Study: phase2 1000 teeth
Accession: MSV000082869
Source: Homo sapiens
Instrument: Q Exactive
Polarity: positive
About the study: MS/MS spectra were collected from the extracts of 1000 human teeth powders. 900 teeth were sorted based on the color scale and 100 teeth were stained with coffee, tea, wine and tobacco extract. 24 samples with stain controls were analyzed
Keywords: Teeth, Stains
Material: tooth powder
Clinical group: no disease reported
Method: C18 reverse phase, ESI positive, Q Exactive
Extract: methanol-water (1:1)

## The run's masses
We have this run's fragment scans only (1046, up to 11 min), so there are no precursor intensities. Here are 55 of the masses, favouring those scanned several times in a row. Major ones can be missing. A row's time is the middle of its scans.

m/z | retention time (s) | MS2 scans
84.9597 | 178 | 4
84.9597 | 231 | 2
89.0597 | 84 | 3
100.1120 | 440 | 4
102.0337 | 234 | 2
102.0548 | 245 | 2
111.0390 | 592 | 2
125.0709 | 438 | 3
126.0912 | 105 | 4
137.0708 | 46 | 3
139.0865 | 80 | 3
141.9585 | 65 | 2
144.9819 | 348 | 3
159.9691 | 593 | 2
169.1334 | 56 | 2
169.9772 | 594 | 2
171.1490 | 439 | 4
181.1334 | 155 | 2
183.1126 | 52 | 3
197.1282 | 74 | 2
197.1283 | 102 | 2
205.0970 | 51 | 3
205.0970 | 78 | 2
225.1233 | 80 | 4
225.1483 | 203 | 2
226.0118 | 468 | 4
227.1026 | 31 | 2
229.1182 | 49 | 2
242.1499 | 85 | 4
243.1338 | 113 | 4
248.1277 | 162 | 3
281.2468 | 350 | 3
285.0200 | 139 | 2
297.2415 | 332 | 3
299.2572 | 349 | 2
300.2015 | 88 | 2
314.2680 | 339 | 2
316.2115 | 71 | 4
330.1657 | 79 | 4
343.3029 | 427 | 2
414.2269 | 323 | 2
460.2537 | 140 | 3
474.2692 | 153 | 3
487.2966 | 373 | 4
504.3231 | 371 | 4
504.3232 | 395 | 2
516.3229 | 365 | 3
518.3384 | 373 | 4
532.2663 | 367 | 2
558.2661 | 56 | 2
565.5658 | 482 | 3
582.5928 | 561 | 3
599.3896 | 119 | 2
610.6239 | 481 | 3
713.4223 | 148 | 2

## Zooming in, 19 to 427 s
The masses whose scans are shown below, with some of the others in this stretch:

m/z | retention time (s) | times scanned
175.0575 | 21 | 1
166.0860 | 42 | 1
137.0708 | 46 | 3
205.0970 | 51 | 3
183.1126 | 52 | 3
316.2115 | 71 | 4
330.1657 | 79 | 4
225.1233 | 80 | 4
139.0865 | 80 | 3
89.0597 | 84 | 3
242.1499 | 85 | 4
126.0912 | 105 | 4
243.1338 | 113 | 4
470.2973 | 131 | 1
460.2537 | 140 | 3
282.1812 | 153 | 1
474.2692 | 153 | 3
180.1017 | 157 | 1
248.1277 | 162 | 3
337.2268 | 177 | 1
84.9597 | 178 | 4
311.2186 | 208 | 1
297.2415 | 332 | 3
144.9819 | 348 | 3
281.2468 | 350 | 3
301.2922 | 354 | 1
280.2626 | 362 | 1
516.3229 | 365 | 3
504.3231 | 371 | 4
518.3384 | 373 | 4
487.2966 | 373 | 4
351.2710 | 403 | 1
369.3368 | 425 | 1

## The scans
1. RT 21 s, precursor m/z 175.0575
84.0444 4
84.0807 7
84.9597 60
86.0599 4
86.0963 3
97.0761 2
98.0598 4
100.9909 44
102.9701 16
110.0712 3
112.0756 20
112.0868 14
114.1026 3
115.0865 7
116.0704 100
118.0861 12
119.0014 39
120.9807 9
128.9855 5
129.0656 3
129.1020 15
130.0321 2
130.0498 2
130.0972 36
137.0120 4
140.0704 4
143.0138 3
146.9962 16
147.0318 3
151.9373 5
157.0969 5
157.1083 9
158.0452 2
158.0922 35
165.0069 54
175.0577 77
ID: Unassigned.

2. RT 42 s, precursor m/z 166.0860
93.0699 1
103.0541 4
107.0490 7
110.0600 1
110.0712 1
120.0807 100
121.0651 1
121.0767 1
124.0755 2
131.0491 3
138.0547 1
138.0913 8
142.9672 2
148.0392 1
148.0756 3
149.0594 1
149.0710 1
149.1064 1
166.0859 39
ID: Composition C9H12NO2+; not identified further. (p = 1.00). Class: Carboxylic acids and derivatives. May be an in-source fragment.
Assigned peaks:
  107.0490 C7H7O+ (C2H5NO lost)
  120.0807 C8H10N+ (CH2O2 lost)
  138.0913 C8H12NO+ (CO lost)
  166.0859 C9H12NO2+ (precursor)

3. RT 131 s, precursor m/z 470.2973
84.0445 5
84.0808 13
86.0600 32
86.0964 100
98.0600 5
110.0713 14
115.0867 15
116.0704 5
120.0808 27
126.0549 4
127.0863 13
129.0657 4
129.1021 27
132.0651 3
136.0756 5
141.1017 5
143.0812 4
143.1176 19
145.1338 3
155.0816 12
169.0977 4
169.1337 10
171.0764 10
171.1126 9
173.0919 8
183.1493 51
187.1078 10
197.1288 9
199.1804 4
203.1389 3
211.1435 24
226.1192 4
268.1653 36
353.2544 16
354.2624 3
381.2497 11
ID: Ion C22H40N5O6+, likely [M+H]+ of C22H39N5O6; structure open. (p = 0.88). Class: Polypeptides. A better scan would help confirm this.
Assigned peaks:
  84.0445 C4H6NO+
  84.0808 C5H10N+
  86.0600 C4H8NO+
  86.0964 C5H12N+
  98.0600 C5H8NO+
  110.0713 C5H8N3+
  115.0867 C5H11N2O+
  116.0704 C5H10NO2+
  120.0808 C8H10N+
  127.0863 C6H11N2O+
  129.1021 C6H13N2O+
  136.0756 C8H10NO+
  141.1017 C7H13N2O+
  143.0812 C6H11N2O2+
  143.1176 C7H15N2O+
  155.0816 C7H11N2O2+
  169.1337 C9H17N2O+
  171.0764 C7H11N2O3+
  171.1126 C8H15N2O2+
  173.0919 C7H13N2O3+
  183.1493 C10H19N2O+
  187.1078 C8H15N2O3+
  197.1288 C10H17N2O2+
  199.1804 C11H23N2O+
  211.1435 C11H19N2O2+
  268.1653 C13H22N3O3+
  353.2544 C18H33N4O3+
  381.2497 C19H33N4O4+ (C3H7NO2 lost)
Structure candidates for C22H39N5O6 [M+H]+, most likely first:
  CC(C)CC(NC(=O)CNC(=O)C(CC(C)C)NC(=O)C1CCCN1)C(=O)NC(C)C(=O)O (0.25)
  other (0.75)

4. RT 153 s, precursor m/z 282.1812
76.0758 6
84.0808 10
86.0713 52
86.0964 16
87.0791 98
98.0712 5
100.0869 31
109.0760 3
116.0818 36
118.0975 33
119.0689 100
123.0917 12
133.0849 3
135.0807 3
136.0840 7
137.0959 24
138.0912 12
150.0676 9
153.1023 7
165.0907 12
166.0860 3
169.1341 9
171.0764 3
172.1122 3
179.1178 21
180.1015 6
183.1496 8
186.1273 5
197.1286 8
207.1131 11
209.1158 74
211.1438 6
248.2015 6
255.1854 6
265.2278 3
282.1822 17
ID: Tentatively 3-(1H-imidazol-5-yl)-2-(octanoylamino)propanoic acid, CCCCCCCC(=O)NC(Cc1cnc[nH]1)C(=O)O or a related isomer (C14H23N3O3, [M+H]+). A better scan would help confirm this. (p = 0.60).
Assigned peaks:
  76.0758 C3H10NO+
  84.0808 C5H10N+
  86.0713 C3H8N3+
  86.0964 C5H12N+
  98.0712 C4H8N3+
  100.0869 C4H10N3+
  116.0818 C4H10N3O+
  118.0975 C4H12N3O+
  123.0917 C7H11N2+
  137.0959 C9H13O+
  138.0912 C8H12NO+
  153.1023 C8H13N2O+
  165.0907 C10H13O2+
  169.1341 C9H17N2O+
  179.1178 C10H15N2O+
  180.1015 C10H14NO2+
  183.1496 C10H19N2O+ (C4H5NO2 lost)
  186.1273 C13H16N+
  197.1286 C10H17N2O2+ (C4H7NO lost)
  207.1131 C11H15N2O2+ (C3H9NO lost)
  209.1158 C10H15N3O2+•
  211.1438 C11H19N2O2+ (C3H5NO lost)
  282.1822 C14H24N3O3+ (precursor)
Structure candidates for C14H23N3O3 [M+H]+, most likely first:
  3-(1H-imidazol-5-yl)-2-(octanoylamino)propanoic acid, CCCCCCCC(=O)NC(Cc1cnc[nH]1)C(=O)O (0.11)
  other (0.89)

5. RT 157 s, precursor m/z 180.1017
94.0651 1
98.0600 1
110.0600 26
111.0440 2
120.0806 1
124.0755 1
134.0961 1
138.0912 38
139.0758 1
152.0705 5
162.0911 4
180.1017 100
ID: [M+H]+ of C10H13NO2, probably phenacetin, CCOc1ccc(NC(C)=O)cc1. (p = 0.74).
Assigned peaks:
  110.0600 C6H8NO+ (C4H6O lost)
  111.0440 C6H7O2+ (C4H7N lost)
  138.0912 C8H12NO+ (C2H2O lost)
  152.0705 C8H10NO2+ (C2H4 lost)
  162.0911 C10H12NO+ (H2O lost)
  180.1017 C10H14NO2+ (precursor)
Structure candidates for C10H13NO2 [M+H]+, most likely first:
  phenacetin, CCOc1ccc(NC(C)=O)cc1 (0.74)
  other (0.26)

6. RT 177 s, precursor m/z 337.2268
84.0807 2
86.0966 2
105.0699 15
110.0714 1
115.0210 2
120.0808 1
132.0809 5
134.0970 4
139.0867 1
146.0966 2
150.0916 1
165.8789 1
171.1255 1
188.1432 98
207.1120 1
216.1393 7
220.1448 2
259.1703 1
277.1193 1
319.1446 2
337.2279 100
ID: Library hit: CCC(=O)N(c1ccccc1)C1CCN(CCc2ccccc2)CC1; C22H28N2O; [M+H]+. No standard was run, so an isomer is possible.
Assigned peaks:
  84.0807 C5H10N+ tetrahydropyridinium (piperidine type)
  105.0699 C8H9+ from *CCc1ccccc1
  132.0809 C9H10N+
  134.0970 C9H12N+
  146.0966 C10H12N+
  150.0916 C9H12NO+ from *N(C(=O)CC)c1ccccc1
  188.1432 C13H18N+ from *C1CCN(CCc2ccccc2)CC1
  337.2279 C22H29N2O+ (precursor)

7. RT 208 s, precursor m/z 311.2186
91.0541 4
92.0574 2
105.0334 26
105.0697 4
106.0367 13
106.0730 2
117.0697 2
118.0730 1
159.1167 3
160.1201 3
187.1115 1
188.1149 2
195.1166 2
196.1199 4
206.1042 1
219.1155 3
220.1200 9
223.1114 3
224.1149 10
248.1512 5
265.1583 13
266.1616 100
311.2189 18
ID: Composition C21H28NO+; not identified further. What was isolated is the M+1 isotope of that ion.

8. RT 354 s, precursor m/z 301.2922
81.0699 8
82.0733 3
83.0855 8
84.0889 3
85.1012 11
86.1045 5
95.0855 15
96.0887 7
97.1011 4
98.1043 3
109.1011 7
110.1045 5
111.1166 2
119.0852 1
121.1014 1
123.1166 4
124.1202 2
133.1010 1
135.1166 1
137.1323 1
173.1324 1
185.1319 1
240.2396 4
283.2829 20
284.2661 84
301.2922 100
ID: Composition C18H38NO2+; not identified further. What was isolated is the M+1 isotope of that ion.

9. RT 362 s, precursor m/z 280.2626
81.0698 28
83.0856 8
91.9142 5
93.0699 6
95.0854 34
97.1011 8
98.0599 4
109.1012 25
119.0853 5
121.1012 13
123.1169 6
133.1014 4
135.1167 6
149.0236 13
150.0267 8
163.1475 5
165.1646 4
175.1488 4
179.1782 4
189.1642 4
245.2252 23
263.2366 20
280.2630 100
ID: Probably FA 18:2 amide, C18H33NO, as [M+H]+. (p = 0.75).
Assigned peaks:
  81.0698 C6H9+
  83.0856 C6H11+
  93.0699 C7H9+
  95.0854 C7H11+
  97.1011 C7H13+
  98.0599 C5H8NO+
  109.1012 C8H13+
  119.0853 C9H11+
  121.1012 C9H13+
  123.1169 C9H15+
  133.1014 C10H13+
  135.1167 C10H15+
  163.1475 C12H19+
  165.1646 C12H21+
  245.2252 C18H29+ (H2O + NH3 lost)
  263.2366 C18H31O+ (NH3 lost)
  280.2630 C18H34NO+ (precursor)

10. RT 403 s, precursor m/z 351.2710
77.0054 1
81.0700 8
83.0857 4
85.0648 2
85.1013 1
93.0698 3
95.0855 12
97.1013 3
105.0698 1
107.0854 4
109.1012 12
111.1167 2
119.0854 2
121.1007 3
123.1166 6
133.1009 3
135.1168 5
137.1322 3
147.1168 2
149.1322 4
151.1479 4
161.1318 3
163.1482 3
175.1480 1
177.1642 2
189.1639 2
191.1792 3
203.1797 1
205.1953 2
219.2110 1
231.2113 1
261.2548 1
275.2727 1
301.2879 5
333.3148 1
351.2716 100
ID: Formula candidates: C22H39OS+, score 0.50. Low-mass fragments fit 163.1482 C12H19+, 161.1318 C12H17+, 151.1479 C11H19+, 149.1322 C11H17+, 147.1168 C11H15+, 137.1322 C10H17+, 135.1168 C10H15+, 133.1009 C10H13+, 123.1166 C9H15+, 121.1007 C9H13+, 119.0854 C9H11+, 111.1167 C8H15+, 109.1012 C8H13+, 107.0854 C8H11+, 105.0698 C8H9+, 97.1013 C7H13+, 95.0855 C7H11+, 93.0698 C7H9+, 85.1013 C6H13+, 85.0648 C5H9O+, 83.0857 C6H11+, 81.0700 C6H9+.

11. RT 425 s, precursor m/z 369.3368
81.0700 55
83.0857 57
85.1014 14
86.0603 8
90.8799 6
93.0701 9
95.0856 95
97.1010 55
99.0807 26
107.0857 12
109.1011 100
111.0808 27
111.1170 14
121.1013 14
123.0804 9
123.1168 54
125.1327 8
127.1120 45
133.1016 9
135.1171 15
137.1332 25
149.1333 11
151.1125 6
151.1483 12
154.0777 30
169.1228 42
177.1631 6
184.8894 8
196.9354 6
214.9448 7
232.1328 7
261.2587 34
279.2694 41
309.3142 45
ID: Tentative composition C23H45O3+. (p = 0.83).
Assigned peaks:
  81.0700 C6H9+
  83.0857 C6H11+
  85.1014 C6H13+
  93.0701 C7H9+
  95.0856 C7H11+
  97.1010 C7H13+
  99.0807 C6H11O+
  107.0857 C8H11+
  109.1011 C8H13+
  111.0808 C7H11O+
  111.1170 C8H15+
  121.1013 C9H13+
  123.0804 C8H11O+
  123.1168 C9H15+
  125.1327 C9H17+
  127.1120 C8H15O+
  133.1016 C10H13+
  135.1171 C10H15+
  137.1332 C10H17+
  149.1333 C11H17+
  151.1125 C10H15O+
  151.1483 C11H19+
  169.1228 C10H17O2+
  177.1631 C13H21+
  309.3142 C21H41O+ (C2H4O2 lost)

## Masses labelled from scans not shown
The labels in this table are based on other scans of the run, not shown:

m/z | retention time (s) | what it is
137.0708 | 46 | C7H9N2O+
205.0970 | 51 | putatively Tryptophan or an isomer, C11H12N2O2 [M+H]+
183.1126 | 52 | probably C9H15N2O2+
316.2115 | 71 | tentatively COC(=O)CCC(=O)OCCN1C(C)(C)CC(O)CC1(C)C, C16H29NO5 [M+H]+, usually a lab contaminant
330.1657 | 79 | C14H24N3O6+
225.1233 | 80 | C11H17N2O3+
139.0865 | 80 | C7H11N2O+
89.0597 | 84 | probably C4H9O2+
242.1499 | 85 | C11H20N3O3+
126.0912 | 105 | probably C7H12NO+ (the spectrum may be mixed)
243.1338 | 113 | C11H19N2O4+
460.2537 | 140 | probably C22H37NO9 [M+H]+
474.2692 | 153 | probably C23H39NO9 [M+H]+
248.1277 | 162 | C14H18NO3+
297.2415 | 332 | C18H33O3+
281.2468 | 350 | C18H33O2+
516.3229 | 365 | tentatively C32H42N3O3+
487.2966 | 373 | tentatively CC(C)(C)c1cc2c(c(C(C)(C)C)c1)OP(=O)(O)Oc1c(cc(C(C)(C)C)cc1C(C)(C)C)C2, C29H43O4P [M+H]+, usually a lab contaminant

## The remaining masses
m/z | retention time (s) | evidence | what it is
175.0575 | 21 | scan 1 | not assigned
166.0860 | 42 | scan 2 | C9H12NO2+
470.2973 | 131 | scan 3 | probably C22H39N5O6 [M+H]+
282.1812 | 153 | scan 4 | tentatively 3-(1H-imidazol-5-yl)-2-(octanoylamino)propanoic acid or an isomer, C14H23N3O3 [M+H]+
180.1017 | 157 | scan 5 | likely phenacetin, C10H13NO2 [M+H]+
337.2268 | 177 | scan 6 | putatively CCC(=O)N(c1ccccc1)C1CCN(CCc2ccccc2)CC1, C22H28N2O [M+H]+
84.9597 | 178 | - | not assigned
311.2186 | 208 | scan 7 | perhaps an isotope peak of C21H28NO+
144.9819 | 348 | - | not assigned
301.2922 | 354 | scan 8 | perhaps an isotope peak of C18H38NO2+
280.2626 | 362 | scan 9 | likely FA 18:2 amide, C18H33NO [M+H]+
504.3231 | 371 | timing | probably [M+NH4]+ of the molecule that gives 487.2966 (C29H43O4P), usually a lab contaminant
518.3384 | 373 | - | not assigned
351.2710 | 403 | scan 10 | not assigned
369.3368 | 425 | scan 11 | tentatively C23H45O3+

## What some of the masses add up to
- At 373 s, 2 masses probably come from one molecule, tentatively CC(C)(C)c1cc2c(c(C(C)(C)C)c1)OP(=O)(O)Oc1c(cc(C(C)(C)C)cc1C(C)(C)C)C2 (C29H43O4P), usually a lab contaminant: 487.2966 [M+H]+ and 504.3231 [M+NH4]+.